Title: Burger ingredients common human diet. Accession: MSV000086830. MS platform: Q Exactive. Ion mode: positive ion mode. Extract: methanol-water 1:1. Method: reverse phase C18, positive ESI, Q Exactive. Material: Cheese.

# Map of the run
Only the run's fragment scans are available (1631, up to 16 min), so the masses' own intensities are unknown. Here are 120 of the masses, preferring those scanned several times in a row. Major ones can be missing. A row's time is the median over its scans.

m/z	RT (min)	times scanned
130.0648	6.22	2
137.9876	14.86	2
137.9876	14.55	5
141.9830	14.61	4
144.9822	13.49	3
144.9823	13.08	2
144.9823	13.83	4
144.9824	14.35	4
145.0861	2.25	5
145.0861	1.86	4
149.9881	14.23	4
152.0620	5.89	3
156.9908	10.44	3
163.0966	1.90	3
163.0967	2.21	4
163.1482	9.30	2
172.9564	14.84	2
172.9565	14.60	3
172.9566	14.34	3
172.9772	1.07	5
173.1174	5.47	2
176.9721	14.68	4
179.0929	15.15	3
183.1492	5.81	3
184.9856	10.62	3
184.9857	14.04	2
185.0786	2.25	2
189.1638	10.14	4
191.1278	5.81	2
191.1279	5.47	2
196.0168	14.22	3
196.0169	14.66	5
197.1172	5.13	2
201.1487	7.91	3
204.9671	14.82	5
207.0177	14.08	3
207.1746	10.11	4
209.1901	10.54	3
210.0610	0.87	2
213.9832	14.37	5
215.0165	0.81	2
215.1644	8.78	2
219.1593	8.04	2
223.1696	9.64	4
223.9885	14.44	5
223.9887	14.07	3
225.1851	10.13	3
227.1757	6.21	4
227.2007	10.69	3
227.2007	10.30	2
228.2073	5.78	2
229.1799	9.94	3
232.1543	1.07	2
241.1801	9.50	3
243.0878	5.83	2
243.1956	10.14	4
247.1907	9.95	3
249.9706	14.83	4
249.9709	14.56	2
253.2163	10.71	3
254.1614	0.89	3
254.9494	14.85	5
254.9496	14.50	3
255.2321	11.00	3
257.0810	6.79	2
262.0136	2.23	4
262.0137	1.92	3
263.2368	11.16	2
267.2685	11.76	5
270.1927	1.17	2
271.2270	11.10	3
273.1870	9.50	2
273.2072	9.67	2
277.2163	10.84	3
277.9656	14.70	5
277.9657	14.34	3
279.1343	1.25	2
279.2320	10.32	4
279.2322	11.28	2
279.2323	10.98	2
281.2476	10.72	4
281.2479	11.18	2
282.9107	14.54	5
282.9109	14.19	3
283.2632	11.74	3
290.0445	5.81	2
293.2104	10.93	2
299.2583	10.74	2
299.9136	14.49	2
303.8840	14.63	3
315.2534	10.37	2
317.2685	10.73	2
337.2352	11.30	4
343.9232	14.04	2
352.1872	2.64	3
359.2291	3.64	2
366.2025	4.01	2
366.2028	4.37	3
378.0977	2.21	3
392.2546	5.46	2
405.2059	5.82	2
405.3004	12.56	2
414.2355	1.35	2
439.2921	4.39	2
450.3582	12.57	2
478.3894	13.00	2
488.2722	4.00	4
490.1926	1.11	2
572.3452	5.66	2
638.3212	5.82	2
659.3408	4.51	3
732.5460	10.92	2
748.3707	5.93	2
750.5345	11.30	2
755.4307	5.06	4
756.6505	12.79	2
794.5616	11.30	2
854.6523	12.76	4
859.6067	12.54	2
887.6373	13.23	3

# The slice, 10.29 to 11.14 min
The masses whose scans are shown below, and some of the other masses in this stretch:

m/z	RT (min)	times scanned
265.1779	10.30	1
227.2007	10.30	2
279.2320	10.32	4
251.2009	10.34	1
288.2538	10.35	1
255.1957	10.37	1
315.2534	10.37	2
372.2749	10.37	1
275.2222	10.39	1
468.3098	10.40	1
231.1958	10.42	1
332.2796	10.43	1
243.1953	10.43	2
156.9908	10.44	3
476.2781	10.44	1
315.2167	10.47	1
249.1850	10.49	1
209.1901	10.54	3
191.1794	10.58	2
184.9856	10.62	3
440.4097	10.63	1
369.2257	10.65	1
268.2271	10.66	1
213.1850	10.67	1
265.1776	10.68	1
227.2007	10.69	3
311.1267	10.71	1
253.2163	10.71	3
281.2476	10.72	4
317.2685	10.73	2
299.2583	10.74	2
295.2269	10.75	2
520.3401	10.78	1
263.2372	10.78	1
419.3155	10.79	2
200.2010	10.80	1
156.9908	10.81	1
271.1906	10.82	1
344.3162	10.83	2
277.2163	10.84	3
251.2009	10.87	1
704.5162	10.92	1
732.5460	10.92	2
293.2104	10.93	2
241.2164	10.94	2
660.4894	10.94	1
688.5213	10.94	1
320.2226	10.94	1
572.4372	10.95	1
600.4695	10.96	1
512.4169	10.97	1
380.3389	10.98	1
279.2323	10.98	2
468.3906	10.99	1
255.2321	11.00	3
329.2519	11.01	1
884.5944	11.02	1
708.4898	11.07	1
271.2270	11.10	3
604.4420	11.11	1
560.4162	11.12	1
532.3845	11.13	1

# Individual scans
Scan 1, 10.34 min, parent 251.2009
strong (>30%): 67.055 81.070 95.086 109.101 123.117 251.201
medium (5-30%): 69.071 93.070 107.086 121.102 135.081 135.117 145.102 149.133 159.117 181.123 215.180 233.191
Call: Composition C16H27O2+; not identified further. Class: Fatty Acyls.
Fragment ions: 251.201 = C16H27O2+ (precursor) | 233.191 = C16H25O+ | 215.180 = C16H23+ | 181.123 = C11H17O2+ | 149.133 = C11H17+ | 135.117 = C10H15+ | 135.081 = C9H11O+ | 123.117 = C9H15+ | 121.102 = C9H13+ | 109.101 = C8H13+ | 107.086 = C8H11+ | 95.086 = C7H11+ | 93.070 = C7H9+ | 81.070 = C6H9+ | 69.071 = C5H9+ | 67.055 = C5H7+

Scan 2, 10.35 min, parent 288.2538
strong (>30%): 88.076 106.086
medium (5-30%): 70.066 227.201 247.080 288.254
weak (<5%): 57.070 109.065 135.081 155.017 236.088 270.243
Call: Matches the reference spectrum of Lauryl diethanolamide. Formula C16H33NO3, ion [M+H]+, structure N(CCO)(CCO)C(=O)CCCCCCCCCCC. Branching and double-bond position are not determined by this spectrum. Belongs to Lipids and lipid-like molecules > Fatty Acyls.
Fragment ions: 288.254 = C16H34NO3+ (precursor) | 270.243 = C16H32NO2+ | 227.201 = C14H27O2+ | 106.086 = C4H12NO2+ | 88.076 = C4H10NO+ | 70.066 = C4H8N+ | 57.070 = C4H9+

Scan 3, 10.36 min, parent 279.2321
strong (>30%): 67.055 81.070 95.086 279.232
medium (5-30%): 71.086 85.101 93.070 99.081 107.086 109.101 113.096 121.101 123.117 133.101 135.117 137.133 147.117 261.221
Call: Composition C18H31O2+; not identified further. Class: Fatty Acyls.
Fragment ions: 279.232 = C18H31O2+ (precursor) | 261.221 = C18H29O+ | 147.117 = C11H15+ | 137.133 = C10H17+ | 135.117 = C10H15+ | 133.101 = C10H13+ | 123.117 = C9H15+ | 121.101 = C9H13+ | 113.096 = C7H13O+ | 109.101 = C8H13+ | 107.086 = C8H11+ | 99.081 = C6H11O+ | 95.086 = C7H11+ | 93.070 = C7H9+ | 85.101 = C6H13+ | 81.070 = C6H9+ | 71.086 = C5H11+ | 67.055 = C5H7+

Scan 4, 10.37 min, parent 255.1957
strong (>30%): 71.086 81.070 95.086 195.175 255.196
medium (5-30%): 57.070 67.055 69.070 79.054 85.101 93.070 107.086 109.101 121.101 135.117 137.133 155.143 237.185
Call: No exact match. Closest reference: 8-hydroxy-8-(3-octyloxiran-2-yl)octanoic acid, CCCCCCCCC1OC1C(O)CCCCCCC(=O)O ([M+H-H2O]+ 297.2424), shifted by -42.0470 (-C3H6). Ion formula C15H27O3+. The scaffold is a hypothesis.
Fragment ions: 255.196 = C15H27O3+ (precursor) | 237.185 = C15H25O2+ | 155.143 = C10H19O+ | 137.133 = C10H17+ | 135.117 = C10H15+ | 121.101 = C9H13+ | 109.101 = C8H13+ | 107.086 = C8H11+ | 95.086 = C7H11+ | 93.070 = C7H9+ | 85.101 = C6H13+ | 81.070 = C6H9+ | 79.054 = C6H7+ | 71.086 = C5H11+ | 69.070 = C5H9+ | 67.055 = C5H7+ | 57.070 = C4H9+

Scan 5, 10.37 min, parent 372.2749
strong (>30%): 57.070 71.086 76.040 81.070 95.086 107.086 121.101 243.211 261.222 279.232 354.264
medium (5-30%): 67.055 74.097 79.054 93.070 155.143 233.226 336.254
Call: Ion C20H38NO5+, likely [M+H]+ of C20H37NO5; structure open. Class: Carboxylic acids and derivatives.
Ranked candidates for C20H37NO5 [M+H]+: CCCCCCCCC(O)C1CCC(CCCCC(=O)NCC(=O)O)O1 (in silico) 0.13 | not listed 0.87
Fragment ions: 354.264 = C20H36NO4+ | 336.254 = C20H34NO3+ | 279.232 = C18H31O2+ | 261.222 = C18H29O+ | 243.211 = C18H27+ | 233.226 = C17H29+ | 155.143 = C10H19O+ | 121.101 = C9H13+ | 107.086 = C8H11+ | 95.086 = C7H11+ | 93.070 = C7H9+ | 81.070 = C6H9+ | 79.054 = C6H7+ | 76.040 = C2H6NO2+ | 74.097 = C4H12N+ | 71.086 = C5H11+ | 67.055 = C5H7+ | 57.070 = C4H9+

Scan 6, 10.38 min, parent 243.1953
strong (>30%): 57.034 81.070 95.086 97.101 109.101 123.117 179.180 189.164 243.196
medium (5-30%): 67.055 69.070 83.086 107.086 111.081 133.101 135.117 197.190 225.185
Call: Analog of FA 18:2;O; mass difference -54.0470, -C4H6. So [M+H]+ of C14H26O3. The link is tentative.
Fragment ions: 243.196 = C14H27O3+ (precursor) | 225.185 = C14H25O2+ | 189.164 = C14H21+ | 133.101 = C10H13+ | 123.117 = C9H15+ | 111.081 = C7H11O+ | 109.101 = C8H13+ | 107.086 = C8H11+ | 97.101 = C7H13+ | 95.086 = C7H11+ | 83.086 = C6H11+ | 81.070 = C6H9+ | 69.070 = C5H9+ | 67.055 = C5H7+ | 57.034 = C3H5O+

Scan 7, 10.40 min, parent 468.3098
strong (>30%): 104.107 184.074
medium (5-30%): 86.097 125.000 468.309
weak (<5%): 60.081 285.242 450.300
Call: Fragments are those of a lysophosphatidylcholine. Mass fits LPC 14:0, C22H46NO7P, as [M+H]+.
Fragment ions: 468.309 = C22H47NO7P+ (precursor) | 184.074 = C5H15NO4P+ | 125.000 = C2H6O4P+ | 104.107 = C5H14NO+ | 86.097 = C5H12N+ | 60.081 = C3H10N+

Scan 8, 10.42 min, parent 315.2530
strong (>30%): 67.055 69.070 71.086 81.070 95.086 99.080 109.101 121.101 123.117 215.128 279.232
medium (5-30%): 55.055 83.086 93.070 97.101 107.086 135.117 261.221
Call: Ion C18H35O4+, likely [M+H]+ of C18H34O4; structure open.
Ranked candidates for C18H34O4 [M+H]+: 18-hydroxy-(9,10)-epoxy-octadecanoate, O=C(O)CCCCCCCC1OC1CCCCCCCCO 0.10 | not listed 0.90
Fragment ions: 279.232 = C18H31O2+ | 261.221 = C18H29O+ | 215.128 = C11H19O4+ | 135.117 = C10H15+ | 123.117 = C9H15+ | 121.101 = C9H13+ | 109.101 = C8H13+ | 107.086 = C8H11+ | 99.080 = C6H11O+ | 97.101 = C7H13+ | 95.086 = C7H11+ | 93.070 = C7H9+ | 83.086 = C6H11+ | 81.070 = C6H9+ | 71.086 = C5H11+ | 69.070 = C5H9+ | 67.055 = C5H7+ | 55.055 = C4H7+

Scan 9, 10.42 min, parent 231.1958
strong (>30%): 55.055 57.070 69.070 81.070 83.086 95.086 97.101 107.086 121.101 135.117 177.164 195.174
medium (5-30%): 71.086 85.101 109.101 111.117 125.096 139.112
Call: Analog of 3-Hydroxydecanoic acid (CCCCCCCC(O)CC(=O)O); mass difference +42.0470, +C3H6. So [M+H]+ of C13H26O3. Reads as C3H6 more (longer chain). The link is tentative.
Fragment ions: 195.174 = C13H23O+ | 177.164 = C13H21+ | 135.117 = C10H15+ | 125.096 = C8H13O+ | 121.101 = C9H13+ | 111.117 = C8H15+ | 109.101 = C8H13+ | 107.086 = C8H11+ | 97.101 = C7H13+ | 95.086 = C7H11+ | 83.086 = C6H11+ | 81.070 = C6H9+ | 71.086 = C5H11+ | 69.070 = C5H9+ | 57.070 = C4H9+ | 55.055 = C4H7+

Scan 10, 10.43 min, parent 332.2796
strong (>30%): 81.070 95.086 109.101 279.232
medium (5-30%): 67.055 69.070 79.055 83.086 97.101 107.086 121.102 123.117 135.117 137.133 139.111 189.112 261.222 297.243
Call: Comes out with scan 8, and together they fit one molecule, C18H34O4, as [M+H]+ there and [M+NH4]+ here. That would make the ion C18H38NO4+.
Fragment ions: 297.243 = C18H33O3+ | 279.232 = C18H31O2+ | 261.222 = C18H29O+ | 189.112 = C9H17O4+ | 139.111 = C9H15O+ | 137.133 = C10H17+ | 135.117 = C10H15+ | 123.117 = C9H15+ | 121.102 = C9H13+ | 109.101 = C8H13+ | 107.086 = C8H11+ | 97.101 = C7H13+ | 95.086 = C7H11+ | 83.086 = C6H11+ | 81.070 = C6H9+ | 79.055 = C6H7+ | 69.070 = C5H9+ | 67.055 = C5H7+

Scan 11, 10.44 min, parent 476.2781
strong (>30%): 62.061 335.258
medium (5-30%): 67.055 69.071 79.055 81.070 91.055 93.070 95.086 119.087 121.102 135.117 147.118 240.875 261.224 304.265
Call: Lipid: LPE 18:3 (C23H42NO7P, [M+H]+).
Fragment ions: 335.258 = C21H35O3+ | 147.118 = C11H15+ | 135.117 = C10H15+ | 121.102 = C9H13+ | 95.086 = C7H11+ | 93.070 = C7H9+ | 91.055 = C7H7+ | 81.070 = C6H9+ | 79.055 = C6H7+ | 69.071 = C5H9+ | 67.055 = C5H7+ | 62.061 = C2H8NO+

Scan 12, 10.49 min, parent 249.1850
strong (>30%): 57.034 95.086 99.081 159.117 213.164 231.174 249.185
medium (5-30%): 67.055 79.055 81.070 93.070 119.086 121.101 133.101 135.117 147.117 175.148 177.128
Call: Composition C16H25O2+; not identified further.
Fragment ions: 249.185 = C16H25O2+ (precursor) | 231.174 = C16H23O+ | 213.164 = C16H21+ | 177.128 = C12H17O+ | 175.148 = C13H19+ | 159.117 = C12H15+ | 147.117 = C11H15+ | 135.117 = C10H15+ | 133.101 = C10H13+ | 121.101 = C9H13+ | 119.086 = C9H11+ | 99.081 = C6H11O+ | 95.086 = C7H11+ | 93.070 = C7H9+ | 81.070 = C6H9+ | 79.055 = C6H7+ | 67.055 = C5H7+ | 57.034 = C3H5O+

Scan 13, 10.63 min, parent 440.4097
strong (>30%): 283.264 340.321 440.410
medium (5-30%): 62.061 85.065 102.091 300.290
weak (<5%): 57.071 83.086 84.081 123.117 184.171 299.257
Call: Ion C27H54NO3+, likely [M+H]+ of C27H53NO3; structure open. Class: Fatty Acyls.
Ranked candidates for C27H53NO3 [M+H]+: CCCCCCCCCCCCCCCC(=O)OCCN1C(C)(C)CC(O)CC1(C)C (in silico) 0.20 | not listed 0.80
Fragment ions: 440.410 = C27H54NO3+ (precursor) | 340.321 = C21H42NO2+ | 300.290 = C18H38NO2+ | 283.264 = C18H35O2+ | 123.117 = C9H15+ | 102.091 = C5H12NO+ | 85.065 = C5H9O+ | 84.081 = C5H10N+ | 62.061 = C2H8NO+ | 57.071 = C4H9+

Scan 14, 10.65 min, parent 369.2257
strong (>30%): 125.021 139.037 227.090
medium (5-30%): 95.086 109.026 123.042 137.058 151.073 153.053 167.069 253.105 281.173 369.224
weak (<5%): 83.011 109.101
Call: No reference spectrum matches. Ranked ion formulas (unconfirmed): C18H34NaO6+ 0.11. By mass alone: 95.086 C7H11+.

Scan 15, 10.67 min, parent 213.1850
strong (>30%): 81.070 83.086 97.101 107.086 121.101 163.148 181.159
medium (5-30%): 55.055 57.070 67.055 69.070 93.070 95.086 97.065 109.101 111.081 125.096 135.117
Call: Composition C13H25O2+; not identified further.
Ranked candidates for C13H26O3 [M+H-H2O]+: methyl 5-hydroxydodecanoate, CCCCCCCC(O)CCCC(=O)OC 0.07 | methyl 10-hydroxydodecanoate, CCC(O)CCCCCCCCC(=O)OC 0.05 | methyl 4-hydroxydodecanoate, CCCCCCCCC(O)CCC(=O)OC 0.03 | not listed 0.85
Fragment ions: 181.159 = C12H21O+ | 163.148 = C12H19+ | 135.117 = C10H15+ | 125.096 = C8H13O+ | 111.081 = C7H11O+ | 109.101 = C8H13+ | 107.086 = C8H11+ | 97.101 = C7H13+ | 97.065 = C6H9O+ | 95.086 = C7H11+ | 93.070 = C7H9+ | 83.086 = C6H11+ | 81.070 = C6H9+ | 69.070 = C5H9+ | 67.055 = C5H7+ | 57.070 = C4H9+ | 55.055 = C4H7+

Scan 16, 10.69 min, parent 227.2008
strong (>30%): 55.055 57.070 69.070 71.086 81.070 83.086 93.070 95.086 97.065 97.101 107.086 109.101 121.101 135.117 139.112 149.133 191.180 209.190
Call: Composition C14H27O2+; not identified further.
Fragment ions: 209.190 = C14H25O+ | 191.180 = C14H23+ | 149.133 = C11H17+ | 139.112 = C9H15O+ | 121.101 = C9H13+ | 109.101 = C8H13+ | 107.086 = C8H11+ | 97.101 = C7H13+ | 97.065 = C6H9O+ | 95.086 = C7H11+ | 93.070 = C7H9+ | 83.086 = C6H11+ | 81.070 = C6H9+ | 71.086 = C5H11+ | 69.070 = C5H9+ | 57.070 = C4H9+ | 55.055 = C4H7+

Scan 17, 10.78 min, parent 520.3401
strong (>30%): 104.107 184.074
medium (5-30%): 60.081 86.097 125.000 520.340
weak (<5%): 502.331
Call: Level 3: LPC 18:2 | C26H50NO7P | [M+H]+. Double-bond position and branching are not determined.
Fragment ions: 520.340 = C26H51NO7P+ (precursor) | 184.074 = C5H15NO4P+ | 125.000 = C2H6O4P+ | 104.107 = C5H14NO+ | 86.097 = C5H12N+ | 60.081 = C3H10N+

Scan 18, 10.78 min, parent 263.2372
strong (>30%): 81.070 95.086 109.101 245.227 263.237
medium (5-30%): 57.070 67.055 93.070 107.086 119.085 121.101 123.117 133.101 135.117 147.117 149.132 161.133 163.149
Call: Composition C18H31O+; not identified further. Class: Fatty Acyls.
Fragment ions: 263.237 = C18H31O+ (precursor) | 245.227 = C18H29+ | 163.149 = C12H19+ | 161.133 = C12H17+ | 149.132 = C11H17+ | 147.117 = C11H15+ | 135.117 = C10H15+ | 133.101 = C10H13+ | 123.117 = C9H15+ | 121.101 = C9H13+ | 119.085 = C9H11+ | 109.101 = C8H13+ | 107.086 = C8H11+ | 95.086 = C7H11+ | 93.070 = C7H9+ | 81.070 = C6H9+ | 67.055 = C5H7+ | 57.070 = C4H9+

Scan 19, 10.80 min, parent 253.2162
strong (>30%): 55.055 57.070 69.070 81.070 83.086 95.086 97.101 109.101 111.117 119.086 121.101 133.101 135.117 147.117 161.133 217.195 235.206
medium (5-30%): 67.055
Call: Composition C16H29O2+; not identified further. Class: Fatty Acyls.
Fragment ions: 235.206 = C16H27O+ | 217.195 = C16H25+ | 135.117 = C10H15+ | 133.101 = C10H13+ | 121.101 = C9H13+ | 119.086 = C9H11+ | 111.117 = C8H15+ | 109.101 = C8H13+ | 97.101 = C7H13+ | 95.086 = C7H11+ | 83.086 = C6H11+ | 81.070 = C6H9+ | 69.070 = C5H9+ | 67.055 = C5H7+ | 57.070 = C4H9+ | 55.055 = C4H7+

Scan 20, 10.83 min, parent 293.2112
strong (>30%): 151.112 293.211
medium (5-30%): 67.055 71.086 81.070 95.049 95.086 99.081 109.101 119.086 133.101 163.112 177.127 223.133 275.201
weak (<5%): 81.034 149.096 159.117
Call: Composition C18H29O3+; not identified further.
Fragment ions: 293.211 = C18H29O3+ (precursor) | 275.201 = C18H27O2+ | 223.133 = C13H19O3+ | 177.127 = C12H17O+ | 163.112 = C11H15O+ | 159.117 = C12H15+ | 151.112 = C10H15O+ | 149.096 = C10H13O+ | 133.101 = C10H13+ | 119.086 = C9H11+ | 109.101 = C8H13+ | 99.081 = C6H11O+ | 95.086 = C7H11+ | 95.049 = C6H7O+ | 81.070 = C6H9+ | 81.034 = C5H5O+ | 71.086 = C5H11+ | 67.055 = C5H7+

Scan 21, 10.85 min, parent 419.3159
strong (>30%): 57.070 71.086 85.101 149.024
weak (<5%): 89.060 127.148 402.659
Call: Level 4: C26H43O4+.
Fragment ions: 149.024 = C8H5O3+ | 85.101 = C6H13+ | 71.086 = C5H11+ | 57.070 = C4H9+

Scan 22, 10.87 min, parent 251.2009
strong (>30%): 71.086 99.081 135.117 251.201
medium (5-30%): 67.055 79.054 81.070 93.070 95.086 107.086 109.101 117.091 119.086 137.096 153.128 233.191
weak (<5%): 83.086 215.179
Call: Composition C16H27O2+; not identified further.
Fragment ions: 251.201 = C16H27O2+ (precursor) | 233.191 = C16H25O+ | 215.179 = C16H23+ | 153.128 = C10H17O+ | 137.096 = C9H13O+ | 135.117 = C10H15+ | 119.086 = C9H11+ | 117.091 = C6H13O2+ | 109.101 = C8H13+ | 107.086 = C8H11+ | 99.081 = C6H11O+ | 95.086 = C7H11+ | 93.070 = C7H9+ | 83.086 = C6H11+ | 81.070 = C6H9+ | 79.054 = C6H7+ | 71.086 = C5H11+ | 67.055 = C5H7+

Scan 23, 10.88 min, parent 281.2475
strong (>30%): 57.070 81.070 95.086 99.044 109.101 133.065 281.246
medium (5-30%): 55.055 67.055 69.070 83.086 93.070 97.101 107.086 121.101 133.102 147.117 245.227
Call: Composition C18H33O2+; not identified further.
Fragment ions: 281.246 = C18H33O2+ (precursor) | 245.227 = C18H29+ | 147.117 = C11H15+ | 133.102 = C10H13+ | 121.101 = C9H13+ | 109.101 = C8H13+ | 107.086 = C8H11+ | 99.044 = C5H7O2+ | 97.101 = C7H13+ | 95.086 = C7H11+ | 93.070 = C7H9+ | 83.086 = C6H11+ | 81.070 = C6H9+ | 69.070 = C5H9+ | 67.055 = C5H7+ | 57.070 = C4H9+ | 55.055 = C4H7+

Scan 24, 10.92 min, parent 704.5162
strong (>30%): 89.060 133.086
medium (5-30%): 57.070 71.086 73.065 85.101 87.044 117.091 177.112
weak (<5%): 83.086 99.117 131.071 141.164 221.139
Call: Tentatively CCCCCCCCCCOCCOCCOCCOCCOCCOCCOCCOCCOCCOCCOCCOCCO or a related isomer (C34H70O13, [M+NH4]+). Class: Organooxygen compounds.
Fragment ions: 177.112 = C8H17O4+ | 133.086 = C6H13O3+ | 117.091 = C6H13O2+ | 89.060 = C4H9O2+ | 87.044 = C4H7O2+ | 85.101 = C6H13+ | 73.065 = C4H9O+ | 71.086 = C5H11+ | 57.070 = C4H9+

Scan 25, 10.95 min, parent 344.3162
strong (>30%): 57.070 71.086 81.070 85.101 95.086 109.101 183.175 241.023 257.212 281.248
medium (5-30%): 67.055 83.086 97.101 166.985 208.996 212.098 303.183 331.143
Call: Ion C20H42NO3+, likely [M+NH4]+ of C20H38O3; structure open.
Ranked candidates for C20H38O3 [M+NH4]+: ethyl 7-oxooctadecanoate, CCCCCCCCCCCC(=O)CCCCCC(=O)OCC 0.06 | 9-oxoicosanoic acid, CCCCCCCCCCCC(=O)CCCCCCCC(=O)O 0.04 | not listed 0.90
Fragment ions: 281.248 = C18H33O2+ | 257.212 = C15H29O3+ | 183.175 = C12H23O+ | 109.101 = C8H13+ | 97.101 = C7H13+ | 95.086 = C7H11+ | 85.101 = C6H13+ | 83.086 = C6H11+ | 81.070 = C6H9+ | 71.086 = C5H11+ | 67.055 = C5H7+ | 57.070 = C4H9+

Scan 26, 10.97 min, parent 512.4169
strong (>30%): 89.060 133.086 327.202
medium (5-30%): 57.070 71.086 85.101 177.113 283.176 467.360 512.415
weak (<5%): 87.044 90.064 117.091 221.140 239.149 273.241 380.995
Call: Ion C26H58NO8+, likely [M+NH4]+ of C26H54O8; structure open. Class: Organooxygen compounds.
Fragment ions: 512.415 = C26H58NO8+ (precursor) | 467.360 = C24H51O8+ | 327.202 = C14H31O8+ | 283.176 = C12H27O7+ | 177.113 = C8H17O4+ | 133.086 = C6H13O3+ | 89.060 = C4H9O2+ | 85.101 = C6H13+ | 71.086 = C5H11+ | 57.070 = C4H9+

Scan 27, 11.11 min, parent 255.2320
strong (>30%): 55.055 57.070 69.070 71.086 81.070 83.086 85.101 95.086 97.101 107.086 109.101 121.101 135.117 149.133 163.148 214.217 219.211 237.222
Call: Composition C16H31O2+; not identified further. Class: Fatty Acyls.
Fragment ions: 237.222 = C16H29O+ | 219.211 = C16H27+ | 135.117 = C10H15+ | 121.101 = C9H13+ | 109.101 = C8H13+ | 107.086 = C8H11+ | 97.101 = C7H13+ | 95.086 = C7H11+ | 85.101 = C6H13+ | 83.086 = C6H11+ | 81.070 = C6H9+ | 71.086 = C5H11+ | 69.070 = C5H9+ | 57.070 = C4H9+ | 55.055 = C4H7+

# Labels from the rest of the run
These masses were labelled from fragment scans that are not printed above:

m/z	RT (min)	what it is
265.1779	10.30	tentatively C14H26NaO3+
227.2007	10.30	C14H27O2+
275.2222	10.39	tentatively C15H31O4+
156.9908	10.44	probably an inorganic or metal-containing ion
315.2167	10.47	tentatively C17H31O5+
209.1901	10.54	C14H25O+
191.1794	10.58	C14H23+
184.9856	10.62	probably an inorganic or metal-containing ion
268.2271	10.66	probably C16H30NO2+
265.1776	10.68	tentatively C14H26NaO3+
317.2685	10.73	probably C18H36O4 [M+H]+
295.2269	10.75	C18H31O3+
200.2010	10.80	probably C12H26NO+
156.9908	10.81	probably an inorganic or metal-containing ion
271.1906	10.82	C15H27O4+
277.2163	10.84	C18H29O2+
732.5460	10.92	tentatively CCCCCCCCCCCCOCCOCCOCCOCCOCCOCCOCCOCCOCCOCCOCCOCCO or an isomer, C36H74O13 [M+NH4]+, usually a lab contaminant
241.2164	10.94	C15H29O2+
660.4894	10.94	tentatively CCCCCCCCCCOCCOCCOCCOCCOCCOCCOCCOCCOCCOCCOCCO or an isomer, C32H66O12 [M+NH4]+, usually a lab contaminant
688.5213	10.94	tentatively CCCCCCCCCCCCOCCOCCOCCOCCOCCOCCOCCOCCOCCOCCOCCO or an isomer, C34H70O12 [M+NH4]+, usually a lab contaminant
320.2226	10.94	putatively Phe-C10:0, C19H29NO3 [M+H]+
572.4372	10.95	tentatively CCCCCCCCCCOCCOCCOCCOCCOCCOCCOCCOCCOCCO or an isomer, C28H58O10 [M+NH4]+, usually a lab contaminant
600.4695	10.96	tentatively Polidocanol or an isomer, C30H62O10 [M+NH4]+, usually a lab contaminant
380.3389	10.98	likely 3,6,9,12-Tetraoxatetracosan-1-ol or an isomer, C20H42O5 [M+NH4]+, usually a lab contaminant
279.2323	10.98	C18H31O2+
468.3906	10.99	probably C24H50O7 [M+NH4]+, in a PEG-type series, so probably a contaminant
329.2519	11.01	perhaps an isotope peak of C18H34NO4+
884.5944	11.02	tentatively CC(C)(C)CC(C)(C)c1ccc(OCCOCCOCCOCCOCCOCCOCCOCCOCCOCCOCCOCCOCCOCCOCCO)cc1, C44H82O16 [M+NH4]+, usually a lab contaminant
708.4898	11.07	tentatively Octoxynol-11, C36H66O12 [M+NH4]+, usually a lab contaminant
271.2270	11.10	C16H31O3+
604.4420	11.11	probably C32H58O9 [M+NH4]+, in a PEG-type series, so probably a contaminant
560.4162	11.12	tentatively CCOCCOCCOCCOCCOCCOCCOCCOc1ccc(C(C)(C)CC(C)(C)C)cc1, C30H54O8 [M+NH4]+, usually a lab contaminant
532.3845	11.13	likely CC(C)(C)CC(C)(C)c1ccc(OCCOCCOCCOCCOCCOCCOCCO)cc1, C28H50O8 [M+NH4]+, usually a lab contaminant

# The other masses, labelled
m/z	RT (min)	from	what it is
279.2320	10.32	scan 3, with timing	probably [M+H-2H2O]+ of the molecule that gives 315.2534 (C18H34O4)
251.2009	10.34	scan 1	C16H27O2+
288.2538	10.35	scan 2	putatively Lauryl diethanolamide or an isomer, C16H33NO3 [M+H]+, usually a lab contaminant
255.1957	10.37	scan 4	C15H27O3+
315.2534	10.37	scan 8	probably C18H34O4 [M+H]+
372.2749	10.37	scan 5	probably C20H37NO5 [M+H]+
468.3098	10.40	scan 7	LPC 14:0, C22H46NO7P [M+H]+
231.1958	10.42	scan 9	probably C13H26O3 [M+H]+
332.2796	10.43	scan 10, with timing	probably [M+NH4]+ of the molecule that gives 315.2534 (C18H34O4)
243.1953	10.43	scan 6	probably C14H26O3 [M+H]+
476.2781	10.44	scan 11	LPE 18:3, C23H42NO7P [M+H]+
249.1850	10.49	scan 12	C16H25O2+
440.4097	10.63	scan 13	probably C27H53NO3 [M+H]+
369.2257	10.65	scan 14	unlabelled
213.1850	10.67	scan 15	C13H25O2+
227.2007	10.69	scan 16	C14H27O2+
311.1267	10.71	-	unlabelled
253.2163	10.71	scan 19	C16H29O2+
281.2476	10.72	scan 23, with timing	probably [M+H-2H2O]+ of the molecule that gives 317.2685 (C18H36O4)
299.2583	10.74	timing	probably [M+H-H2O]+ of the molecule that gives 317.2685 (C18H36O4)
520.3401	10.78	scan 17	LPC 18:2, C26H50NO7P [M+H]+
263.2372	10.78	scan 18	C18H31O+
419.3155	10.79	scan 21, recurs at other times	C26H43O4+ (perhaps background, or a peak's tail)
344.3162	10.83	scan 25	probably C20H38O3 [M+NH4]+
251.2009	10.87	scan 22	C16H27O2+
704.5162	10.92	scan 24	tentatively CCCCCCCCCCOCCOCCOCCOCCOCCOCCOCCOCCOCCOCCOCCOCCO or an isomer, C34H70O13 [M+NH4]+, usually a lab contaminant
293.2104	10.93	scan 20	C18H29O3+
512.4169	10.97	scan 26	probably C26H54O8 [M+NH4]+, in a PEG-type series, so probably a contaminant
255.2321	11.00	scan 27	C16H31O2+

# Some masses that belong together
- At 10.37 min, 3 masses probably come from one molecule, C18H34O4: 315.2534 [M+H]+, 332.2796 [M+NH4]+ and 279.2320 [M+H-2H2O]+.
- At 10.73 min, 3 masses probably come from one molecule, C18H36O4: 317.2685 [M+H]+, 299.2583 [M+H-H2O]+ and 281.2476 [M+H-2H2O]+.